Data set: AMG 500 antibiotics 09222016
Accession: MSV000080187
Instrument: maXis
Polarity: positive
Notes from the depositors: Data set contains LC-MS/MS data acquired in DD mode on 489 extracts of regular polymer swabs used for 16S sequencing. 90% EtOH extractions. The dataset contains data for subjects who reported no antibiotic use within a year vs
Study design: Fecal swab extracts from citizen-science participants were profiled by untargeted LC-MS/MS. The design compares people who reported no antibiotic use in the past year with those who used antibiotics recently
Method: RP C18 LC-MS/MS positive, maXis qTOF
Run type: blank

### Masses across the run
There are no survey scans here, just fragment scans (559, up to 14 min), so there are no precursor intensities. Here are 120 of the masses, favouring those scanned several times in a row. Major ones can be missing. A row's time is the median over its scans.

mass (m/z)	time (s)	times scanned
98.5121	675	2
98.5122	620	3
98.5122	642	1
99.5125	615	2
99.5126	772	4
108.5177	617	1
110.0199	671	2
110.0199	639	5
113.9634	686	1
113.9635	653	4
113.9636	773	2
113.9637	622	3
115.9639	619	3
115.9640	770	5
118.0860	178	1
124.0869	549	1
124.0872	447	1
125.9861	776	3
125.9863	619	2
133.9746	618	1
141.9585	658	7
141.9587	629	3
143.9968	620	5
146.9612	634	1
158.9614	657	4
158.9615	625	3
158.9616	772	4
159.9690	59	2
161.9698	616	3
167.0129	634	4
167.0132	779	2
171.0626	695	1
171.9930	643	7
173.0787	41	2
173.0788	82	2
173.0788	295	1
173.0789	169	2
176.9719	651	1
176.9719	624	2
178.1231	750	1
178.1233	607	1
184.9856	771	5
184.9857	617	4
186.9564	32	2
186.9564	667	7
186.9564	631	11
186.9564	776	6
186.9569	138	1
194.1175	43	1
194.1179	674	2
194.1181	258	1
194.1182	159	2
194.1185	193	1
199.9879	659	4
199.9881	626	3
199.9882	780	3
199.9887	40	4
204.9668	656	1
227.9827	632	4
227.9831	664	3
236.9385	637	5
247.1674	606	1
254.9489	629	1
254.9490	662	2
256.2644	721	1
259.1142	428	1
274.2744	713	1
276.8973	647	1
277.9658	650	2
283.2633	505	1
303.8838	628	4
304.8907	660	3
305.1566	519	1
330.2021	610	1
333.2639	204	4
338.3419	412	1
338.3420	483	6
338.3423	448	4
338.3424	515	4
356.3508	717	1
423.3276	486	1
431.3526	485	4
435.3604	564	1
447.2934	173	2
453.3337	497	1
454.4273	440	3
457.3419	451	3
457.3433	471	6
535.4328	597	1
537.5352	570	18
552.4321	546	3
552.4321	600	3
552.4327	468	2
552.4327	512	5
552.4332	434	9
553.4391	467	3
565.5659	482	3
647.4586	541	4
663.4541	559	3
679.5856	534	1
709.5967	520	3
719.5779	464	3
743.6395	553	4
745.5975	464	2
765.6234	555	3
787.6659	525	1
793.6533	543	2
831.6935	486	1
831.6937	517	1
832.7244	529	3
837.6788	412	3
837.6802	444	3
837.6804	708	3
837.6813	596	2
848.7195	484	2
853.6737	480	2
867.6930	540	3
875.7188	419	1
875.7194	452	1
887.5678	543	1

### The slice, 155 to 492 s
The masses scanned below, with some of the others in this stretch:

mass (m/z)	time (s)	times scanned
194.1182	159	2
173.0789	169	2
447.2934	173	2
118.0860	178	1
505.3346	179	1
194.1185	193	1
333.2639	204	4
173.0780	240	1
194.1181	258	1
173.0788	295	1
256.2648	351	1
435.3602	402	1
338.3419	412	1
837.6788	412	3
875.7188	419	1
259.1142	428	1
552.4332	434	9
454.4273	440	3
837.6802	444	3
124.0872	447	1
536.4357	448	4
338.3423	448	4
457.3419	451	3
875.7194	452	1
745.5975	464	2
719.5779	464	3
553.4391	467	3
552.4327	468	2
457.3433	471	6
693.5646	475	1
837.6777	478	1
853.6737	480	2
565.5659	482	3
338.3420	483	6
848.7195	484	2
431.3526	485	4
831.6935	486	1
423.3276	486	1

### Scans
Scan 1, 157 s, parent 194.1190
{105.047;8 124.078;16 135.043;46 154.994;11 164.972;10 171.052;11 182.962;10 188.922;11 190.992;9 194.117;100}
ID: Composition C11H16NO2+; not identified further. This scan alone may not settle the call.

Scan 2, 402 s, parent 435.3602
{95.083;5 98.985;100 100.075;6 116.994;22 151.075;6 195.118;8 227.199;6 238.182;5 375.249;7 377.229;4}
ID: Ion C24H52O4P+, likely [M+H]+ of C24H51O4P; structure open.
Annotated peaks:
m/z 98.985 H4O4P+

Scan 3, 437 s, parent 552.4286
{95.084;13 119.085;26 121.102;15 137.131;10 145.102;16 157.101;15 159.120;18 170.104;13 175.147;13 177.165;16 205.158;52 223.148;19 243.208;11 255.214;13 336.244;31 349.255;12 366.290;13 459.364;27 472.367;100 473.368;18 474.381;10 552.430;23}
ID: Mass differences fit C6H6 to 474.381.

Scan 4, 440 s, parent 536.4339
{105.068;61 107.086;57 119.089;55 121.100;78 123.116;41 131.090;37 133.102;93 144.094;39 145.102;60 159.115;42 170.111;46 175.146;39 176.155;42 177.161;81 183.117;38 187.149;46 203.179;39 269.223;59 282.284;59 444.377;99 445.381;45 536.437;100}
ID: Not annotated.

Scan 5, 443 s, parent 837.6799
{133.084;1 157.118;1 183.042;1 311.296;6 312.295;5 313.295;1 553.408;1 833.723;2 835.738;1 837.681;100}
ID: Best ion formula, uncertain: C48H94NaO9+.

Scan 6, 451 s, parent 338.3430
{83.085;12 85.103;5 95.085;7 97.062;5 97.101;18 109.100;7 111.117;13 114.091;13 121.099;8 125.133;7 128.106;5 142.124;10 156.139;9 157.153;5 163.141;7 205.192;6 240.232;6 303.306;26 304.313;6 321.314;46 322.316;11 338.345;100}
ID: Tentative formulas, best first: C22H44NO+, score 0.82. If right, neutral C22H43NO, [M+H]+. If C22H44NO+: fragment formulas: 321.314 C22H41O+, 303.306 C22H39+, 240.232 C15H30NO+, 142.124 C8H16NO+, 128.106 C7H14NO+, 125.133 C9H17+, 114.091 C6H12NO+, 111.117 C8H15+, 97.101 C7H13+, 95.085 C7H11+, 83.085 C6H11+. Mass differences fit H2O + NH3 to 303.306.

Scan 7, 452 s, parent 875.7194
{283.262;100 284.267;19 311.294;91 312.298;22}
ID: Tentatively CCCCCCCCCCCCCCCCCC(=O)OCCOCCOCCOCCOCCOCCOCCOCCOC(=O)CCCCCCCCCCCCCCC or a related isomer (C50H98O11, [M+H]+).
Candidates for C50H98O11 [M+H]+, with the chance of each:
40% CCCCCCCCCCCCCCCCCC(=O)OCCOCCOCCOCCOCCOCCOCCOCCOC(=O)CCCCCCCCCCCCCCC
60% other
Annotated peaks:
m/z 283.262 C18H35O2+
m/z 311.294 C20H39O2+

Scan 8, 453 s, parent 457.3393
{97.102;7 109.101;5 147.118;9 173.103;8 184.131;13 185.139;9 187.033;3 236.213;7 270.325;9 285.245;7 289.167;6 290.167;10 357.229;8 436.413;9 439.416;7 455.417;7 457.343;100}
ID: Unknown.

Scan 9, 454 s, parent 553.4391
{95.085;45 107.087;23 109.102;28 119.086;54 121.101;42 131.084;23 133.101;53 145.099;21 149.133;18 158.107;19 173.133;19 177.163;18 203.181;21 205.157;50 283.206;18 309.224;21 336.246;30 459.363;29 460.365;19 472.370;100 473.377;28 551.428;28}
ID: Best ion formula, uncertain: C40H57O+. Class: Prenol lipids.
Candidates for C40H56O [M+H]+, with the chance of each:
17% Rubixanthin, CC(C)=CCCC(C)=CC=CC(C)=CC=CC(C)=CC=CC=C(C)C=CC=C(C)C=CC1=C(C)CC(O)CC1(C)C
7% Mutatochrome, CC(C=CC=C(C)C=CC1=C(C)CCCC1(C)C)=CC=CC=C(C)C=CC=C(C)C1C=C2C(C)(C)CCCC2(C)O1
76% other
Annotated peaks:
m/z 95.085 C7H11+
m/z 119.086 C9H11+
m/z 121.101 C9H13+
m/z 133.101 C10H13+
m/z 173.133 C13H17+
m/z 177.163 C13H21+
m/z 283.206 C20H27O+
m/z 336.246 C24H32O+•
m/z 459.363 C33H47O+ (C7H10 lost)
m/z 472.370 C34H48O+•
m/z 473.377 C34H49O+ (C6H8 lost)

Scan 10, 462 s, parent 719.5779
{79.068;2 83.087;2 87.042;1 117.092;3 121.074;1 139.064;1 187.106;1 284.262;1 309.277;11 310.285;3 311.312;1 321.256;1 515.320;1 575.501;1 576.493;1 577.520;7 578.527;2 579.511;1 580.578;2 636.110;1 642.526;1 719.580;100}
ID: No annotation.

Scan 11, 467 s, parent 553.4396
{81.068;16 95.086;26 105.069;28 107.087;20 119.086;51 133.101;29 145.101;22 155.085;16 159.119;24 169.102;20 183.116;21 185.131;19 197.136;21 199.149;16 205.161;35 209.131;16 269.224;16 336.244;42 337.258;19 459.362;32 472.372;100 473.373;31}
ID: Not annotated.

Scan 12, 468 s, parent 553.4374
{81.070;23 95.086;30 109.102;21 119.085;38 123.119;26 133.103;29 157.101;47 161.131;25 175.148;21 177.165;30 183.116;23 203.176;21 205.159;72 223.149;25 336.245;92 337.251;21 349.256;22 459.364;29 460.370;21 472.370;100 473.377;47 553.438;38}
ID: Best ion formula, uncertain: C38H58NaO+.
Annotated peaks:
m/z 81.070 C6H9+
m/z 95.086 C7H11+
m/z 119.085 C9H11+
m/z 157.101 C12H13+
m/z 161.131 C12H17+
m/z 175.148 C13H19+
m/z 177.165 C13H21+
m/z 183.116 C14H15+
m/z 205.159 C14H21O+
m/z 223.149 C17H19+
m/z 336.245 C24H32O+•
m/z 459.364 C33H47O+ (C5H11Na lost)
m/z 553.438 C38H58NaO+ precursor

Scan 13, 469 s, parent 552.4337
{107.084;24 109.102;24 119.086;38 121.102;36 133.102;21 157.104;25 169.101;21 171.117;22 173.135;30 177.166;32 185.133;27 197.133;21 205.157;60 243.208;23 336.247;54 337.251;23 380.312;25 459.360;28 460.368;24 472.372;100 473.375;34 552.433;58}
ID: Not annotated.

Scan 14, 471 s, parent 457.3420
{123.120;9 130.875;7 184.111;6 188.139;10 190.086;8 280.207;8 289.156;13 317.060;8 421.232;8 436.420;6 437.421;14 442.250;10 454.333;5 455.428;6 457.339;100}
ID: Best ion formula, uncertain: C24H51NaO4P+. This ion alone may not settle the call.

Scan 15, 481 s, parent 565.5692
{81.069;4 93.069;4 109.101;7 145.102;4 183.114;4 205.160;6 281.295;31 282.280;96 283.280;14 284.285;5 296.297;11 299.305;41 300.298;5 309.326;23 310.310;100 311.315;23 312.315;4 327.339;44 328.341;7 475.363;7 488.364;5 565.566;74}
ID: [M+H]+ of C36H72N2O2; probably N-[2-(hexadecanoylamino)ethyl]octadecanamide, CCCCCCCCCCCCCCCCCC(=O)NCCNC(=O)CCCCCCCCCCCCCCC or a near isomer.
Annotated peaks:
m/z 109.101 C8H13+
m/z 145.102 C11H13+
m/z 281.295 C18H37N2+
m/z 282.280 C18H36NO+
m/z 299.305 C18H39N2O+
m/z 309.326 C20H41N2+
m/z 310.310 C20H40NO+
m/z 327.339 C20H43N2O+
m/z 565.566 C36H73N2O2+ precursor

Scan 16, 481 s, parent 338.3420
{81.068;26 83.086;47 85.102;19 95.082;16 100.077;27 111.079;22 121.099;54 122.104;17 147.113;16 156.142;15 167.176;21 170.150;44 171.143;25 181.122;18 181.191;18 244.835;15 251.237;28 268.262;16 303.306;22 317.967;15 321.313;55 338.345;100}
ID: Mass differences fit H2O + NH3 to 303.306.

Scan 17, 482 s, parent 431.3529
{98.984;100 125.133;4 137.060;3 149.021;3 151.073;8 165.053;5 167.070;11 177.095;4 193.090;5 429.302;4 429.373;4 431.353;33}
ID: Best ion formula, uncertain: C28H47O3+. This scan alone may not settle the call. Much of the strong signal is not assigned to this ion.

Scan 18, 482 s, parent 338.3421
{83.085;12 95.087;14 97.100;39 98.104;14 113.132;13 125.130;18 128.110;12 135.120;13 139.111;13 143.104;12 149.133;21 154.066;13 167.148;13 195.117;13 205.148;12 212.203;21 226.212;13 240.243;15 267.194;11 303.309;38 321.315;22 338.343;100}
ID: Composition C22H44NO+; not identified further.

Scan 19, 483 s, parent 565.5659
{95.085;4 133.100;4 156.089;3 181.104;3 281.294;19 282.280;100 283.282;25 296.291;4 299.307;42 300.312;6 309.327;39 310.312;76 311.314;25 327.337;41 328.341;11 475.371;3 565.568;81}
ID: [M+H]+ of C36H72N2O2; probably N-[2-(hexadecanoylamino)ethyl]octadecanamide, CCCCCCCCCCCCCCCCCC(=O)NCCNC(=O)CCCCCCCCCCCCCCC or a near isomer.
Annotated peaks:
m/z 281.294 C18H37N2+
m/z 282.280 C18H36NO+
m/z 299.307 C18H39N2O+
m/z 309.327 C20H41N2+
m/z 310.312 C20H40NO+
m/z 327.337 C20H43N2O+
m/z 565.568 C36H73N2O2+ precursor

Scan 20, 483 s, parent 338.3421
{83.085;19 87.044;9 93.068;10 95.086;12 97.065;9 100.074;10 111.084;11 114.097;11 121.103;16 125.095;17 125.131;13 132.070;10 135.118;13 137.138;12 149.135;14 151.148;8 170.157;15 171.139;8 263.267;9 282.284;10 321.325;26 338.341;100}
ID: Composition C22H44NO+; not identified further.

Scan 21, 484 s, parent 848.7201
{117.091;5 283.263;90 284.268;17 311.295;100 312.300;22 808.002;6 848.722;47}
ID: Tentatively CCCCCCCCCCCCCCCCCC(=O)OCCOCCOCCOCCOCCOCCOCCOC(=O)CCCCCCCCCCCCCCC or a related isomer (C48H94O10, [M+NH4]+). Class: Glycerolipids.
Candidates for C48H94O10 [M+NH4]+, with the chance of each:
45% CCCCCCCCCCCCCCCCCC(=O)OCCOCCOCCOCCOCCOCCOCCOC(=O)CCCCCCCCCCCCCCC
55% other
Annotated peaks:
m/z 117.091 C6H13O2+
m/z 283.263 C18H35O2+
m/z 311.295 C20H39O2+
m/z 848.722 C48H98NO10+ precursor

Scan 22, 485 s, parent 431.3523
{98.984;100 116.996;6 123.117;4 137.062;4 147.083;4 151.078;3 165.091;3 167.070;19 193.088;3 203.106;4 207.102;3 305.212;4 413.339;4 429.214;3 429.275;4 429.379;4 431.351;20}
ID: Best ion formula, uncertain: C28H47O3+. This scan alone may not settle the call. Much of the strong signal is not assigned to this ion.

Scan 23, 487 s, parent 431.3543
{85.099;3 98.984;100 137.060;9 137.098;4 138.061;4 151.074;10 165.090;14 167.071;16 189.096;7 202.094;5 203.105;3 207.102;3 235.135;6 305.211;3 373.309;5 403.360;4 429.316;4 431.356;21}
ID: Best ion formula, uncertain: C28H47O3+. This scan alone may not settle the call. Much of the strong signal is not assigned to this ion.

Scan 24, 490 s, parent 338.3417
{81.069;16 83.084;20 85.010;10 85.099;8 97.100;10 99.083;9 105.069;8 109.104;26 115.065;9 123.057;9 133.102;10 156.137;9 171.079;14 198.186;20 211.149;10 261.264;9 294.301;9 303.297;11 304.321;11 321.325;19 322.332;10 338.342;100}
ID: Best ion formula, uncertain: C22H44NO+.

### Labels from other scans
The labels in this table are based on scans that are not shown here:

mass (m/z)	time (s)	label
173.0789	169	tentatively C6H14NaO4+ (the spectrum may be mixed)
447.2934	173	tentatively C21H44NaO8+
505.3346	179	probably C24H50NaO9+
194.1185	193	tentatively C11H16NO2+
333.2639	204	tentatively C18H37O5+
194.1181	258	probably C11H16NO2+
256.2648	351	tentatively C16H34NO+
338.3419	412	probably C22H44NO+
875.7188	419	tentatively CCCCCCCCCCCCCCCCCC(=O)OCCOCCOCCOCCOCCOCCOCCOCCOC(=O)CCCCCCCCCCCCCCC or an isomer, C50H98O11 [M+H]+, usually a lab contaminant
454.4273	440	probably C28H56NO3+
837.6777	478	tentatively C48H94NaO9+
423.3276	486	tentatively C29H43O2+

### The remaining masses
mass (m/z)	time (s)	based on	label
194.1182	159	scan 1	probably C11H16NO2+
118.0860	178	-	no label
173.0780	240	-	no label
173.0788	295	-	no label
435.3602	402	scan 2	probably C24H51O4P [M+H]+
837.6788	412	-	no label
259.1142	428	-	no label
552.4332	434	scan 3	no label
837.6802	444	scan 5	tentatively C48H94NaO9+
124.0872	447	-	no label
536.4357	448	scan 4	no label
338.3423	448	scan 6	no label
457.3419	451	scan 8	no label
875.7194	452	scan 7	tentatively CCCCCCCCCCCCCCCCCC(=O)OCCOCCOCCOCCOCCOCCOCCOCCOC(=O)CCCCCCCCCCCCCCC or an isomer, C50H98O11 [M+H]+, usually a lab contaminant
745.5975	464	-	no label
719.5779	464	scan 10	no label
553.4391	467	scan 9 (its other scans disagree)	tentatively C40H57O+
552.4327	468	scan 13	no label
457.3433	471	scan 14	tentatively C24H51NaO4P+
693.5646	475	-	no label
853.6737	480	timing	probably [M+Na]+ of the molecule that gives 848.7195 (C48H94O10), usually a lab contaminant
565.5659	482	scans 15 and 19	likely N-[2-(hexadecanoylamino)ethyl]octadecanamide or an isomer, C36H72N2O2 [M+H]+, usually a lab contaminant
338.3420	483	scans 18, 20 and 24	probably C22H44NO+
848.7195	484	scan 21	tentatively CCCCCCCCCCCCCCCCCC(=O)OCCOCCOCCOCCOCCOCCOCCOC(=O)CCCCCCCCCCCCCCC or an isomer, C48H94O10 [M+NH4]+, usually a lab contaminant
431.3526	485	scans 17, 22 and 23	tentatively C28H47O3+ (the spectrum may be mixed)
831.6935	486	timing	probably [M+H]+ of the molecule that gives 848.7195 (C48H94O10), usually a lab contaminant

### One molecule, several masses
- At 484 s, 3 masses probably come from one molecule, tentatively CCCCCCCCCCCCCCCCCC(=O)OCCOCCOCCOCCOCCOCCOCCOC(=O)CCCCCCCCCCCCCCC or an isomer (C48H94O10), usually a lab contaminant: 848.7195 [M+NH4]+, 831.6935 [M+H]+ and 853.6737 [M+Na]+.